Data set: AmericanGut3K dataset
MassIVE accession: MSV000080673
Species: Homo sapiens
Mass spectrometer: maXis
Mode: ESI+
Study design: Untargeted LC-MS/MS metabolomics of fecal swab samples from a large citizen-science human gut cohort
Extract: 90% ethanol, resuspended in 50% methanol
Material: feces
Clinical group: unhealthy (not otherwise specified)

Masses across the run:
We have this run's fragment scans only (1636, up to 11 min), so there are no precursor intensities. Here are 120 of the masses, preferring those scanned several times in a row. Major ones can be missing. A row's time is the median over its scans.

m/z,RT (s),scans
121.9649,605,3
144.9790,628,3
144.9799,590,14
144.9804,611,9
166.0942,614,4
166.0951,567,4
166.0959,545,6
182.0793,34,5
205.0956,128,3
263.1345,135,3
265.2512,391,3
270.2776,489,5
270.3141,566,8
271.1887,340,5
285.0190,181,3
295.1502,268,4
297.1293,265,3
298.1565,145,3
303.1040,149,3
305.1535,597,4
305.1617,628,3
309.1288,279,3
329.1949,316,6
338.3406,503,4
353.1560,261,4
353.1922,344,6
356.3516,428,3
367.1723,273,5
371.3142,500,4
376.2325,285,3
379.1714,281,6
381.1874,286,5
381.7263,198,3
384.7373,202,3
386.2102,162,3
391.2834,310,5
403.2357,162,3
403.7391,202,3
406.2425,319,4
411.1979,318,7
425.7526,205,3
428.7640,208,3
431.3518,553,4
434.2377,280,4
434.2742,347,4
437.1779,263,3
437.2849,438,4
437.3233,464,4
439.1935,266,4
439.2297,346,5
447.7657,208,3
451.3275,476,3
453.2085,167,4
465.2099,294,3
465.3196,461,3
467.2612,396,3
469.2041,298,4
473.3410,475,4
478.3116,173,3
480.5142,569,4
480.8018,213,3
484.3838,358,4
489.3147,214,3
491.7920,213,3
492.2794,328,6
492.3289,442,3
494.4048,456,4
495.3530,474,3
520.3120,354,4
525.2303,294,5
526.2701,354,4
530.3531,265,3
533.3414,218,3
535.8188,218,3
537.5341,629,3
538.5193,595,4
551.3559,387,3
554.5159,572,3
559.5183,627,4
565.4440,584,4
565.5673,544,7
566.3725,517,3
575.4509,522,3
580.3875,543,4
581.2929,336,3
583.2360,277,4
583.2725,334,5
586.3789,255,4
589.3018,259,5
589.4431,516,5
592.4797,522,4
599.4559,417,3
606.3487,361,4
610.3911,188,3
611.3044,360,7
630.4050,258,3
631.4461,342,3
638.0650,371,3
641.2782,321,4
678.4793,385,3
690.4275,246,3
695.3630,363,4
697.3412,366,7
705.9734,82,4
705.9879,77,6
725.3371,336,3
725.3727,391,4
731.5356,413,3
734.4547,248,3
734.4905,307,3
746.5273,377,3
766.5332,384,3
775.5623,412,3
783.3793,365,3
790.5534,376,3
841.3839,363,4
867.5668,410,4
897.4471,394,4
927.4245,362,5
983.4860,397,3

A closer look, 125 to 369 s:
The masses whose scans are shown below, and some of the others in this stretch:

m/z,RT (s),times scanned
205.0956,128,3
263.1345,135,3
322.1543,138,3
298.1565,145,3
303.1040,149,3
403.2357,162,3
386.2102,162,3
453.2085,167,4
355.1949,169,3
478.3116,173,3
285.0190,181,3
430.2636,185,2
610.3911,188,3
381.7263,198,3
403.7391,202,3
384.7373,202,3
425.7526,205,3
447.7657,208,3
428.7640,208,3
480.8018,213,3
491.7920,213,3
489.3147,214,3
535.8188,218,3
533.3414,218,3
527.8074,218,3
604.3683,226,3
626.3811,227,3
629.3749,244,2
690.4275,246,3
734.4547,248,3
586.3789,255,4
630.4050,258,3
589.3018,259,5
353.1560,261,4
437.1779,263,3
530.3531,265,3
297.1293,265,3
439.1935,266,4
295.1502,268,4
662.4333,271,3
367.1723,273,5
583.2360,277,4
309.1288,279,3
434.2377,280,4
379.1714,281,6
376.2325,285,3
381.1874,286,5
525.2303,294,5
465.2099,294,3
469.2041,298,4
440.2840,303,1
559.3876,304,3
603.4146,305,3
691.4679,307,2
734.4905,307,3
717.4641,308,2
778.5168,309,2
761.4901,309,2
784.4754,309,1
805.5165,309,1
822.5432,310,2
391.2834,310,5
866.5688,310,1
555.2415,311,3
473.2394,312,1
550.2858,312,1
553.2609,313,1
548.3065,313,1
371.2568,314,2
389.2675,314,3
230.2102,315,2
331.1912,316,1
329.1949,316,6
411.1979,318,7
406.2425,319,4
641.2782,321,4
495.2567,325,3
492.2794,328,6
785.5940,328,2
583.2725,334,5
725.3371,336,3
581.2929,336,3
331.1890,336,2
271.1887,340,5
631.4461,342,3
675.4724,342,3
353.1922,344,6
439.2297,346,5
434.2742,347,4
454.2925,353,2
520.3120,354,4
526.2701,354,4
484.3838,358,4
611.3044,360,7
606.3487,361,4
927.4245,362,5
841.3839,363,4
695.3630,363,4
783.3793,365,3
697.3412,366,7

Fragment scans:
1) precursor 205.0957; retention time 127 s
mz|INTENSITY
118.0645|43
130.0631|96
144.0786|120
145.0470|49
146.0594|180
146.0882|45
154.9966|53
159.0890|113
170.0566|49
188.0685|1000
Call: Tryptophan, C11H12N2O2, [M+H]+, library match (level 2). SMILES NC(Cc1c[nH]c2ccccc12)C(=O)O Alternative with the same formula: O=C(O)CNCc1c[nH]c2ccccc12. Belongs to Indoles and derivatives.
Peak assignments:
118.0645 = C8H8N+ loss of C3H5NO2
146.0594 = C9H8NO+ loss of C2H5NO

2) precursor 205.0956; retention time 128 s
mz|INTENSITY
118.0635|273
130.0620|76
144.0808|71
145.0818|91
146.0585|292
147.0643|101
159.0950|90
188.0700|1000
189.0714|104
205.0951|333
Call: [M+H]+ of Tryptophan (C11H12N2O2); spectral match. NC(Cc1c[nH]c2ccccc12)C(=O)O Ambiguous: O=C(O)CNCc1c[nH]c2ccccc12 fits too. (Organoheterocyclic compounds > Indoles and derivatives).
Peak assignments:
144.0808 = C10H10N+ loss of CH3NO2
188.0700 = C11H10NO2+ loss of NH3
205.0951 = precursor

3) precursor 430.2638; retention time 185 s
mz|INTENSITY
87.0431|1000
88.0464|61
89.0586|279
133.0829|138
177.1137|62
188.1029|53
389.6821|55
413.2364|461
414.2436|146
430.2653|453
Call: C18H40NO10+; most likely C18H36O10 as [M+NH4]+. No structure assigned. Estimated probability 0.95.
Possible structures for C18H36O10 [M+NH4]+ (probability):
CC(=O)OCCOCCOCCOCCOCCOCCOCCOCCO (in silico) (20%)
something else (80%)
Peak assignments:
87.0431 = C4H7O2+
89.0586 = C4H9O2+
413.2364 = C18H37O10+ loss of NH3
430.2653 = precursor

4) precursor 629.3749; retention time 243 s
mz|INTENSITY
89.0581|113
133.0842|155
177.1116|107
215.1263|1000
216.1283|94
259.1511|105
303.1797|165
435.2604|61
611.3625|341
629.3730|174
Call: C29H57O14+; most likely C29H56O14 as [M+H]+. No structure assigned. Estimated probability 0.96.
Possible structures for C29H56O14 [M+H]+ (probability):
O=C(O)CCCCCCCC(=O)OCCOCCOCCOCCOCCOCCOCCOCCOCCOCCO (in silico) (20%)
something else (80%)
Peak assignments:
215.1263 = C11H19O4+
303.1797 = C15H27O6+
435.2604 = C21H39O9+
611.3625 = C29H55O13+ loss of H2O
629.3730 = precursor

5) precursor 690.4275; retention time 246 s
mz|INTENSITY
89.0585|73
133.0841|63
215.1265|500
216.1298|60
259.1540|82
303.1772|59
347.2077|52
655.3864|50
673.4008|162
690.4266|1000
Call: C31H64NO15+; most likely C31H60O15 as [M+NH4]+. No structure assigned. Estimated probability 0.91.
Possible structures for C31H60O15 [M+NH4]+ (probability):
O=C(O)CCCCCCCC(=O)OCCOCCOCCOCCOCCOCCOCCOCCOCCOCCOCCO (in silico) (19%)
something else (81%)
Peak assignments:
89.0585 = C4H9O2+
215.1265 = C11H19O4+
259.1540 = C13H23O5+
655.3864 = C31H59O14+ loss of H2O + NH3
673.4008 = C31H61O15+ loss of NH3
690.4266 = precursor

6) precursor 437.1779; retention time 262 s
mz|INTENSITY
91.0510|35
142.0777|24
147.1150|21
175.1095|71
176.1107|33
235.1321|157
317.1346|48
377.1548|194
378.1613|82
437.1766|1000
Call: C20H30NaO9+; most likely C20H30O9 as [M+Na]+. No structure assigned. Estimated probability 0.94. Class: Carboxylic acids and derivatives.
Possible structures for C20H30O9 [M+Na]+ (probability):
C=C(CCOC(C)=O)CC1CC(OC(C)=O)C(OC(C)=O)C(CCOC(C)=O)O1 (11%)
CC(=O)OC(C)CC(CC(CC1CC2CC(CC(=O)O2)O1)OC(C)=O)OC(C)=O (in silico) (9%)
CC(=O)OC(C)CC(CC(CC1CC(OC(C)=O)C=CO1)OC(C)=O)OC(C)=O (in silico) (5%)
C=CC(CC(COC(C)=O)OC(C)=O)OC(C=C)CC(COC(C)=O)OC(C)=O (4%)
something else (71%)
Peak assignments:
142.0777 = C11H10+•
175.1095 = C10H16NaO+
235.1321 = C14H19O3+
317.1346 = C16H22NaO5+
377.1548 = C18H26NaO7+ loss of C2H4O2
437.1766 = precursor

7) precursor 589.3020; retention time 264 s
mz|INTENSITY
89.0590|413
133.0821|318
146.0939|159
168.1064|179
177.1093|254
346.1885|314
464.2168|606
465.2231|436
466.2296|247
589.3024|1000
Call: C33H41N4O6+; most likely C33H40N4O6 as [M+H]+. No structure assigned. Estimated probability 0.93. Class: Tetrapyrroles and derivatives.
Peak assignments:
464.2168 = C26H30N3O5+
465.2231 = C26H31N3O5+•
589.3024 = precursor

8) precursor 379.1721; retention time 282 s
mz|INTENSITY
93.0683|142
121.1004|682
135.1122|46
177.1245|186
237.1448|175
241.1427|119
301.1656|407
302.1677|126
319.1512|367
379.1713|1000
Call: C18H28NaO7+; most likely C18H28O7 as [M+Na]+. No structure assigned. Estimated probability 0.94. Class: Carboxylic acids and derivatives.
Peak assignments:
121.1004 = C9H13+
237.1448 = C12H22NaO3+
241.1427 = C13H21O4+
301.1656 = C15H25O6+ loss of C3H3NaO
319.1512 = C16H24NaO5+ loss of C2H4O2
379.1713 = precursor

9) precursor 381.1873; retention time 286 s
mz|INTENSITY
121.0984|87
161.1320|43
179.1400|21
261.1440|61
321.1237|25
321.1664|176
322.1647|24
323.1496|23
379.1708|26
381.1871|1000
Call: C18H30NaO7+; most likely C18H30O7 as [M+Na]+. No structure assigned. Estimated probability 0.92.
Peak assignments:
161.1320 = C12H17+
179.1400 = C10H20NaO+
261.1440 = C14H22NaO3+
321.1664 = C16H26NaO5+ loss of C2H4O2
381.1871 = precursor

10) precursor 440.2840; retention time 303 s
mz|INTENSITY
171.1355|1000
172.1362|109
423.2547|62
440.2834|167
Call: Best ion formula, uncertain: C20H42NO9+. A better scan would help confirm this. Some main peaks are unassigned, so the spectrum may be mixed.

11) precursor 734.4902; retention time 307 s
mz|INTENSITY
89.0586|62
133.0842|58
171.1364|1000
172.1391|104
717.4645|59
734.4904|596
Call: Best ion formula, uncertain: C34H72NO15+. This ion alone may not settle the call.

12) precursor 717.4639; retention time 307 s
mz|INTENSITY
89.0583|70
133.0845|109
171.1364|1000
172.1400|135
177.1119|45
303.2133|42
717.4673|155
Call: Best ion formula, uncertain: C34H69O15+. A better scan would help confirm this.

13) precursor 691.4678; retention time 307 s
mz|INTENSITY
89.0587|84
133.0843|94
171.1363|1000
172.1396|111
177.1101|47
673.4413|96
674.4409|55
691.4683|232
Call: Best ion formula, uncertain: C32H68NO14+. The selected precursor is its M+1 isotope peak.

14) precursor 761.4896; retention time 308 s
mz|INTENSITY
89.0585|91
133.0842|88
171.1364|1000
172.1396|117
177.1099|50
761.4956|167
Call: Best ion formula, uncertain: C36H73O16+. A better scan would help confirm this.

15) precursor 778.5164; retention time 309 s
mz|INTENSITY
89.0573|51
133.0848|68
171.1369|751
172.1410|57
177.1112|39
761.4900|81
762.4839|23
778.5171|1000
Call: Likely CCCCCCCC(=O)OCCOCCOCCOCCOCCOCCOCCOCCOCCOCCOCCOCCOCCOCCO (C36H72O16, [M+NH4]+). Estimated probability 0.72. Class: Fatty Acyls.
Possible structures for C36H72O16 [M+NH4]+ (probability):
CCCCCCCC(=O)OCCOCCOCCOCCOCCOCCOCCOCCOCCOCCOCCOCCOCCOCCO (72%)
CCCCC(CC)C(=O)OCCOCCOCCOCCOCCOCCOCCOCCOCCOCCOCCOCCOCCOCCO (4%)
something else (24%)
Peak assignments:
171.1369 = C10H19O2+ (*CCOC(=O)CCCCCCC)
761.4900 = C36H73O16+ loss of NH3
778.5171 = precursor

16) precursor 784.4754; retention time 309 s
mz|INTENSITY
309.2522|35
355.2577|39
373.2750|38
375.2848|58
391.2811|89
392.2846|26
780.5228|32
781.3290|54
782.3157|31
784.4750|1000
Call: Best ion formula, uncertain: C36H72NaO16+. The selected precursor is its M+1 isotope peak.

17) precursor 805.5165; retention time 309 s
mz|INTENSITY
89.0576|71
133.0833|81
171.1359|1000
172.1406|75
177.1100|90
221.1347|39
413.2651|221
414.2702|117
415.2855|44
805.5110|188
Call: Best ion formula, uncertain: C38H77O17+. A better scan would help confirm this. Some main peaks are unassigned, so the spectrum may be mixed.

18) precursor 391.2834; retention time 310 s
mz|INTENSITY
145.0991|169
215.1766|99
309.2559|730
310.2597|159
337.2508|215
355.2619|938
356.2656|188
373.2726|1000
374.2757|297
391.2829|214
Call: [M+H]+ of 12-Ketolithocholic acid (C24H38O4); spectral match. CC(CCC(=O)O)C1CCC2C3CCC4CC(O)CCC4(C)C3CC(=O)C12C A positional isomer or stereoisomer could give the same spectrum. (Steroids and steroid derivatives).
Peak assignments:
309.2559 = C23H33+
337.2508 = C24H33O+ loss of 3 H2O
355.2619 = C24H35O2+ loss of 2 H2O
373.2726 = C24H37O3+ loss of H2O
391.2829 = precursor

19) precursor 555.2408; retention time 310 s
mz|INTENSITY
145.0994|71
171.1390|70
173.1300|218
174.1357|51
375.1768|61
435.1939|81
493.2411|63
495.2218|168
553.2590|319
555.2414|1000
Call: Best ion formula, uncertain: C25H40NaO12+. This ion alone may not settle the call. Estimated probability 0.72.
Peak assignments:
375.1768 = C19H28NaO6+
493.2411 = C24H38NaO9+ loss of CH2O3
555.2414 = precursor

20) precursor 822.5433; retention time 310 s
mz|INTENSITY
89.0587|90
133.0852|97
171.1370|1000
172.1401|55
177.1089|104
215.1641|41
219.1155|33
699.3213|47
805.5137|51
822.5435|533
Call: Likely CCCCCCCC(=O)OCCOCCOCCOCCOCCOCCOCCOCCOCCOCCOCCOCCOCCOCCOCCO (C38H76O17, [M+NH4]+). Estimated probability 0.70. Class: Fatty Acyls.
Possible structures for C38H76O17 [M+NH4]+ (probability):
CCCCCCCC(=O)OCCOCCOCCOCCOCCOCCOCCOCCOCCOCCOCCOCCOCCOCCOCCO (70%)
CCCCC(CC)C(=O)OCCOCCOCCOCCOCCOCCOCCOCCOCCOCCOCCOCCOCCOCCOCCO (4%)
something else (26%)
Peak assignments:
89.0587 = C4H9O2+ (*CCOCCO)
171.1370 = C10H19O2+ (*CCOC(=O)CCCCCCC)
215.1641 = C12H23O3+ (*CCOCCOC(=O)CCCCCCC)
805.5137 = C38H77O17+ loss of NH3
822.5435 = precursor

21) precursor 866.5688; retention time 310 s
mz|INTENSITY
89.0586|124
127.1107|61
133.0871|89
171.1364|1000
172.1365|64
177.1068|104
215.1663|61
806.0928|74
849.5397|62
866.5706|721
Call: Best ion formula, uncertain: C40H84NO18+. A better scan would help confirm this.

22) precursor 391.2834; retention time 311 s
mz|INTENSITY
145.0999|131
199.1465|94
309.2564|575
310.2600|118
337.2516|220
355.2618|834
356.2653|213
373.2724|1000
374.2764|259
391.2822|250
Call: C24H38O4, seen as [M+H]+. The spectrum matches 12-Ketolithocholic acid, CC(CCC(=O)O)C1CCC2C3CCC4CC(O)CCC4(C)C3CC(=O)C12C (MSI level 2). Belongs to Steroids and steroid derivatives.
Peak assignments:
145.0999 = C11H13+
199.1465 = C15H19+
309.2564 = C23H33+
337.2516 = C24H33O+ loss of 3 H2O
355.2618 = C24H35O2+ loss of 2 H2O
373.2724 = C24H37O3+ loss of H2O
391.2822 = precursor

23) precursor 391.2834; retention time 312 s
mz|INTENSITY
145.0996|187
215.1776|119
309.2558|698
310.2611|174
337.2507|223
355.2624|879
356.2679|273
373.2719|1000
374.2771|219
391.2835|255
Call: Tentative: 12-Ketolithocholic acid (C24H38O4, [M+H]+), CC(CCC(=O)O)C1CCC2C3CCC4CC(O)CCC4(C)C3CC(=O)C12C, or a close isomer. (Lipids and lipid-like molecules > Steroids and steroid derivatives).
Peak assignments:
215.1776 = C16H23+
309.2558 = C23H33+
337.2507 = C24H33O+ loss of 3 H2O
355.2624 = C24H35O2+ loss of 2 H2O
373.2719 = C24H37O3+ loss of H2O
391.2835 = precursor

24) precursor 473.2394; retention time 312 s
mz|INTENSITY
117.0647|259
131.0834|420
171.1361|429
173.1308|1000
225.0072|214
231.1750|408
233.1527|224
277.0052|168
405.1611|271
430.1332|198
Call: Best ion formula, uncertain: C23H37O10+. A better scan would help confirm this. Some main peaks are unassigned, so the spectrum may be mixed.

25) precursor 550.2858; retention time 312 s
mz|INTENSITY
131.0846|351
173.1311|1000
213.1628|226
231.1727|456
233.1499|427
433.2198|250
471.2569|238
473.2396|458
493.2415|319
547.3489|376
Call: Best ion formula, uncertain: C25H44NO12+. A better scan would help confirm this. Estimated probability 0.80.
Peak assignments:
131.0846 = C10H11+
173.1311 = C13H17+
213.1628 = C16H21+
231.1727 = C16H23O+
433.2198 = C24H33O7+
471.2569 = C24H39O9+ loss of CH5NO3
473.2396 = C23H37O10+ loss of C2H7NO2

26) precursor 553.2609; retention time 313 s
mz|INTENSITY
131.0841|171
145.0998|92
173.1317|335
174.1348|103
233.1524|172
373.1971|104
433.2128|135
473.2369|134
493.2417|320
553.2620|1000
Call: C26H42NaO11+; most likely C26H42O11 as [M+Na]+. No structure assigned. Estimated probability 0.80.
Peak assignments:
145.0998 = C11H13+
173.1317 = C13H17+
233.1524 = C15H21O2+
373.1971 = C20H30NaO5+
553.2620 = precursor

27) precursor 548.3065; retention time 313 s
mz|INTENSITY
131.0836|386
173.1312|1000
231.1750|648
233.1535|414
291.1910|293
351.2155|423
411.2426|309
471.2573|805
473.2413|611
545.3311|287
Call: Elutes with scan 26, and the two masses fit one molecule, C26H42O11, as [M+Na]+ there and [M+NH4]+ here. So this ion is probably C26H46NO11+.
Peak assignments:
173.1312 = C13H17+
231.1750 = C16H23O+
233.1535 = C15H21O2+
351.2155 = C20H31O5+
471.2573 = C24H39O9+ loss of C2H7NO2

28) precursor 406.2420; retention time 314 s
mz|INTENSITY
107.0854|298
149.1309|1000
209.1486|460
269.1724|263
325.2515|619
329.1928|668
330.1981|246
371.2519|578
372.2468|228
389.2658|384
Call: Best ion formula, uncertain: C19H36NO8+. A better scan would help confirm this. Some main peaks are unassigned, so the spectrum may be mixed.

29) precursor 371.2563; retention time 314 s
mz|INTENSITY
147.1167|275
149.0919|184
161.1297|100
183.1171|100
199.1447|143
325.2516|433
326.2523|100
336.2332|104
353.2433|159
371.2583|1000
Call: Ion formula C24H35O3+; adduct and structure open. A better scan would help confirm this.

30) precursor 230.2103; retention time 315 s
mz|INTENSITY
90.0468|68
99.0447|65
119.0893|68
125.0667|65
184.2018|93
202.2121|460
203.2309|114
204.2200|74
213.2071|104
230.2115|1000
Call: Ion formula C13H28NO2+; adduct and structure open. A better scan would help confirm this.

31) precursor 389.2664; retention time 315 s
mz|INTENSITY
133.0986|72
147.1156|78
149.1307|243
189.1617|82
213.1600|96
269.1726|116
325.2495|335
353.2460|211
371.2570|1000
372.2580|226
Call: Ion formula C24H37O4+; adduct and structure open. Estimated probability 0.97. Class: Steroids and steroid derivatives. A better scan would help confirm this.
Peak assignments:
147.1156 = C11H15+
269.1726 = C15H25O4+
353.2460 = C24H33O2+ loss of 2 H2O
371.2570 = C24H35O3+ loss of H2O

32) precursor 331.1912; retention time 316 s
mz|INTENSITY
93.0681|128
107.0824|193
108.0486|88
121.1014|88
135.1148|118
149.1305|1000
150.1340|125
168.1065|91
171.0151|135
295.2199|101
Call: C20H27O4+; most likely C20H26O4 as [M+H]+. No structure assigned. Some main peaks are unassigned, so the spectrum may be mixed.

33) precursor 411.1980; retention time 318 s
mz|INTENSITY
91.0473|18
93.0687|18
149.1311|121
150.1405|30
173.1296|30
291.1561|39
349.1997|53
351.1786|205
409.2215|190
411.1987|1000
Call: C19H32NaO8+; most likely C19H32O8 as [M+Na]+. No structure assigned. Estimated probability 0.95. Class: Carboxylic acids and derivatives.
Peak assignments:
93.0687 = C7H9+
291.1561 = C15H24NaO4+
349.1997 = C18H30NaO5+ loss of CH2O3
411.1987 = precursor

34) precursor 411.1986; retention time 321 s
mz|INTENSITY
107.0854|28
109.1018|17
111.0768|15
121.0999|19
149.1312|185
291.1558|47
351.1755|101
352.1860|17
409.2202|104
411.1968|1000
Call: C19H32NaO8+; most likely C19H32O8 as [M+Na]+. No structure assigned. Estimated probability 0.95. Class: Carboxylic acids and derivatives.
Peak assignments:
107.0854 = C8H11+
109.1018 = C8H13+
111.0768 = C5H12NaO+
149.1312 = C11H17+
291.1558 = C15H24NaO4+
351.1755 = C17H28NaO6+ loss of C2H4O2
411.1968 = precursor

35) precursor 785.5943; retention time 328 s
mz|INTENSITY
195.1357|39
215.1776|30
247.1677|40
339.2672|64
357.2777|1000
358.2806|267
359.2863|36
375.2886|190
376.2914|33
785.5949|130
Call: Ion formula C48H81O8+; adduct and structure open. Estimated probability 1.00. Class: Steroids and steroid derivatives.
Peak assignments:
339.2672 = C24H35O+
357.2777 = C24H37O2+
375.2886 = C24H39O3+
785.5949 = precursor

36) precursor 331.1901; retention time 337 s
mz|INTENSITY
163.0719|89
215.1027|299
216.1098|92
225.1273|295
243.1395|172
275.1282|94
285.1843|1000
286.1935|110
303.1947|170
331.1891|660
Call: Ion formula C20H27O4+; adduct and structure open. Estimated probability 1.00. Class: Prenol lipids.
Possible structures for C20H26O4 [M+H]+ (probability):
Carnosol, CC(C)c1cc2c(c(O)c1O)C13CCCC(C)(C)C1CC2OC3=O (11%)
CC(C)c1cc(O)c2c(c1O)C1CC3C(C)(C)CCCC23C(=O)O1 (6%)
CC(C)c1cc2c(c(O)c1O)C13CCCC(C)(COC1=O)C3CC2 (3%)
something else (80%)
Peak assignments:
225.1273 = C16H17O+
275.1282 = C16H19O4+ loss of C4H8
285.1843 = C19H25O2+ loss of CH2O2
286.1935 = C19H26O2+•
303.1947 = C19H27O3+ loss of CO
331.1891 = precursor

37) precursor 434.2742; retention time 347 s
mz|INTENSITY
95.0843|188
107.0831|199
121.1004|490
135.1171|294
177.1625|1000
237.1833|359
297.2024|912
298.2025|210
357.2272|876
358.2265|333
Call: Ion formula C21H40NO8+; adduct and structure open. Estimated probability 1.00. Class: Carboxylic acids and derivatives.
Peak assignments:
121.1004 = C9H13+
135.1171 = C10H15+
177.1625 = C13H21+
237.1833 = C15H25O2+
298.2025 = C16H28NO4+
357.2272 = C19H33O6+ loss of C2H7NO2

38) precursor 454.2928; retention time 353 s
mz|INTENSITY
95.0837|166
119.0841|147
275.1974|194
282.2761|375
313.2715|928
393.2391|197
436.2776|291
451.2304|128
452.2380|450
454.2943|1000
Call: Level 3: LPE 16:0 | C21H44NO7P | [M+H]+.
Peak assignments:
313.2715 = C19H37O3+
393.2391 = C19H38O6P+ loss of C2H7NO
454.2943 = precursor

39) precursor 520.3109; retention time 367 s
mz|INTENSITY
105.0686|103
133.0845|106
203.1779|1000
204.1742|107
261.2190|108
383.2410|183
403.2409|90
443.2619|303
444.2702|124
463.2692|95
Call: Best ion formula, uncertain: C25H46NO10+. Estimated probability 0.63.
Peak assignments:
105.0686 = C8H9+
203.1779 = C15H23+
204.1742 = C14H22N+
383.2410 = C21H35O6+
443.2619 = C23H39O8+ loss of C2H7NO2
444.2702 = C23H40O8+•

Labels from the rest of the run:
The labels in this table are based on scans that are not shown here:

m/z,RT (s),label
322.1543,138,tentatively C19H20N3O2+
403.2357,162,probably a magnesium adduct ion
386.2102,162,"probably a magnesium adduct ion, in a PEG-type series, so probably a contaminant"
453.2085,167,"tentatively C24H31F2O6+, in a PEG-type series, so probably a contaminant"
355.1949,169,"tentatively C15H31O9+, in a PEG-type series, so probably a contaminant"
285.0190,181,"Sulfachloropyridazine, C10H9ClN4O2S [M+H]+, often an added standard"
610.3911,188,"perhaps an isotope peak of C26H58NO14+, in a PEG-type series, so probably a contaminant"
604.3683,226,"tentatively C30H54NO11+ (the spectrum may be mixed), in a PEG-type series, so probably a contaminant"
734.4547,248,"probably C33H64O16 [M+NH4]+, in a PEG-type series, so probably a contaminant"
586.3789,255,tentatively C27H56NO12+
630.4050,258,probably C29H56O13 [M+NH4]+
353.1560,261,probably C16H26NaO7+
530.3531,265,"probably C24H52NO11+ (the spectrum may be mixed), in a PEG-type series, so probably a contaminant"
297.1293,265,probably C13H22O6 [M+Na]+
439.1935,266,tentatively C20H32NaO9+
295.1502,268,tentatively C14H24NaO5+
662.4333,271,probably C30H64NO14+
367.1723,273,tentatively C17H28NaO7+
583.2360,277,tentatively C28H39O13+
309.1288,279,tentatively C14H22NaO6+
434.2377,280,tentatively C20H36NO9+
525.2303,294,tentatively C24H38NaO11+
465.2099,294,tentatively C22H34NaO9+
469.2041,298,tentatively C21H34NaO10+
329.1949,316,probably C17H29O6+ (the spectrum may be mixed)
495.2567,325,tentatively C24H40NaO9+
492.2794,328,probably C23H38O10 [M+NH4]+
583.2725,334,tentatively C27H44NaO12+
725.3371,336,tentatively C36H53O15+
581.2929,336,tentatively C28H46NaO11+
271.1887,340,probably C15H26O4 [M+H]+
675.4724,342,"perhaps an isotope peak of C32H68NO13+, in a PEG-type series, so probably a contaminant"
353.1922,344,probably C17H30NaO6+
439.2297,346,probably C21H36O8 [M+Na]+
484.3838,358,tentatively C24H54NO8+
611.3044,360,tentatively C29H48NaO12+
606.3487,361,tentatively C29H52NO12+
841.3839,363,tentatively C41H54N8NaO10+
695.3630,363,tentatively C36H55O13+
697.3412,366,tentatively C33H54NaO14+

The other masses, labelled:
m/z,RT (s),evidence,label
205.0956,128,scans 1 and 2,"putatively Tryptophan or an isomer, C11H12N2O2 [M+H]+"
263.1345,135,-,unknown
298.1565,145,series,"probably a PEG-type polymer or detergent, in a series with steps of C2H4O"
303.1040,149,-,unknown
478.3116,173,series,"probably a PEG-type polymer or detergent, in a series with steps of C2H4O"
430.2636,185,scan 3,probably C18H36O10 [M+NH4]+
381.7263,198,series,"probably a PEG-type polymer or detergent, in a series with steps of C2H4O"
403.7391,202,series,"probably a PEG-type polymer or detergent, in a series with steps of C2H4O"
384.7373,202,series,"probably a PEG-type polymer or detergent, in a series with steps of C2H4O"
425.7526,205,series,"probably a PEG-type polymer or detergent, in a series with steps of C2H4O"
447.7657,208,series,"probably a PEG-type polymer or detergent, in a series with steps of C2H4O"
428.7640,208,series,"probably a PEG-type polymer or detergent, in a series with steps of C2H4O"
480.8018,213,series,"probably a PEG-type polymer or detergent, in a series with steps of C2H4O"
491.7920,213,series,"probably a PEG-type polymer or detergent, in a series with steps of C2H4O"
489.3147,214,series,"probably a PEG-type polymer or detergent, in a series with steps of C2H4O"
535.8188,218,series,"probably a PEG-type polymer or detergent, in a series with steps of C2H4O"
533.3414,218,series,"probably a PEG-type polymer or detergent, in a series with steps of C2H4O"
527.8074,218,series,"probably a PEG-type polymer or detergent, in a series with steps of C2H4O"
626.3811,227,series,"probably a PEG-type polymer or detergent, in a series with steps of C2H4O"
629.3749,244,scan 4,"probably C29H56O14 [M+H]+, in a PEG-type series, so probably a contaminant"
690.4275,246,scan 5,"probably C31H60O15 [M+NH4]+, in a PEG-type series, so probably a contaminant"
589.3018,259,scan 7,probably C33H40N4O6 [M+H]+
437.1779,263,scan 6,probably C20H30O9 [M+Na]+
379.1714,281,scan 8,probably C18H28O7 [M+Na]+
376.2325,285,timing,probably [M+NH4]+ of the molecule that gives 381.1874 (C18H30O7)
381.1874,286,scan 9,probably C18H30O7 [M+Na]+
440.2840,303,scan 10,tentatively C20H42NO9+ (the spectrum may be mixed)
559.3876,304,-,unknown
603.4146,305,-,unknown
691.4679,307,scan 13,perhaps an isotope peak of C32H68NO14+
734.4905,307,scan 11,tentatively C34H72NO15+
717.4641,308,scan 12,tentatively C34H69O15+
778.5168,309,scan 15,"likely CCCCCCCC(=O)OCCOCCOCCOCCOCCOCCOCCOCCOCCOCCOCCOCCOCCOCCO, C36H72O16 [M+NH4]+, usually a lab contaminant"
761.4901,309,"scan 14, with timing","probably [M+H]+ of the molecule that gives 778.5168 (C36H72O16), usually a lab contaminant"
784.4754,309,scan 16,perhaps an isotope peak of C36H72NaO16+
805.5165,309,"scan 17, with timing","probably [M+H]+ of the molecule that gives 822.5432 (C38H76O17), usually a lab contaminant"
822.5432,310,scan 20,"likely CCCCCCCC(=O)OCCOCCOCCOCCOCCOCCOCCOCCOCCOCCOCCOCCOCCOCCOCCO, C38H76O17 [M+NH4]+, usually a lab contaminant"
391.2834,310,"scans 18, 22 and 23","putatively 12-Ketolithocholic acid, C24H38O4 [M+H]+"
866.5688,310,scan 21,tentatively C40H84NO18+
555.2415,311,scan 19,tentatively C25H40NaO12+
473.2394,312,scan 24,tentatively C23H37O10+ (the spectrum may be mixed)
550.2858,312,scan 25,tentatively C25H44NO12+
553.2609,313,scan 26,probably C26H42O11 [M+Na]+
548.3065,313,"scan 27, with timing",probably [M+NH4]+ of the molecule that gives 553.2609 (C26H42O11)
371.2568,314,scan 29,probably C24H35O3+
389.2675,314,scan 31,probably C24H37O4+
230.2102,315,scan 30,probably C13H28NO2+
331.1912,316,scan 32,probably C20H26O4 [M+H]+ (the spectrum may be mixed)
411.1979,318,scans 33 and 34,probably C19H32O8 [M+Na]+
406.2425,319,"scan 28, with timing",probably [M+NH4]+ of the molecule that gives 411.1979 (C19H32O8)
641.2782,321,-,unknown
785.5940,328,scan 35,C48H81O8+
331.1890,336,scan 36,C20H27O4+
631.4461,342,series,"probably a PEG-type polymer or detergent, in a series with steps of C2H4O"
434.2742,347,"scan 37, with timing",probably [M+NH4]+ of the molecule that gives 439.2297 (C21H36O8)
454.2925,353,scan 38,"LPE 16:0, C21H44NO7P [M+H]+"
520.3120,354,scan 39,tentatively C25H46NO10+
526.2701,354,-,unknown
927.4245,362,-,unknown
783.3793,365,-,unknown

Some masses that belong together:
- At 286 s, 2 masses probably come from one molecule, C18H30O7: 381.1874 [M+Na]+ and 376.2325 [M+NH4]+.
- At 309 s, 2 masses probably come from one molecule, likely CCCCCCCC(=O)OCCOCCOCCOCCOCCOCCOCCOCCOCCOCCOCCOCCOCCOCCO (C36H72O16), usually a lab contaminant: 778.5168 [M+NH4]+ and 761.4901 [M+H]+.
- At 310 s, 2 masses probably come from one molecule, likely CCCCCCCC(=O)OCCOCCOCCOCCOCCOCCOCCOCCOCCOCCOCCOCCOCCOCCOCCO (C38H76O17), usually a lab contaminant: 822.5432 [M+NH4]+ and 805.5165 [M+H]+.
- At 313 s, 2 masses probably come from one molecule, C26H42O11: 553.2609 [M+Na]+ and 548.3065 [M+NH4]+.
- At 318 s, 2 masses probably come from one molecule, C19H32O8: 411.1979 [M+Na]+ and 406.2425 [M+NH4]+.
- At 346 s, 2 masses probably come from one molecule, C21H36O8: 439.2297 [M+Na]+ and 434.2742 [M+NH4]+.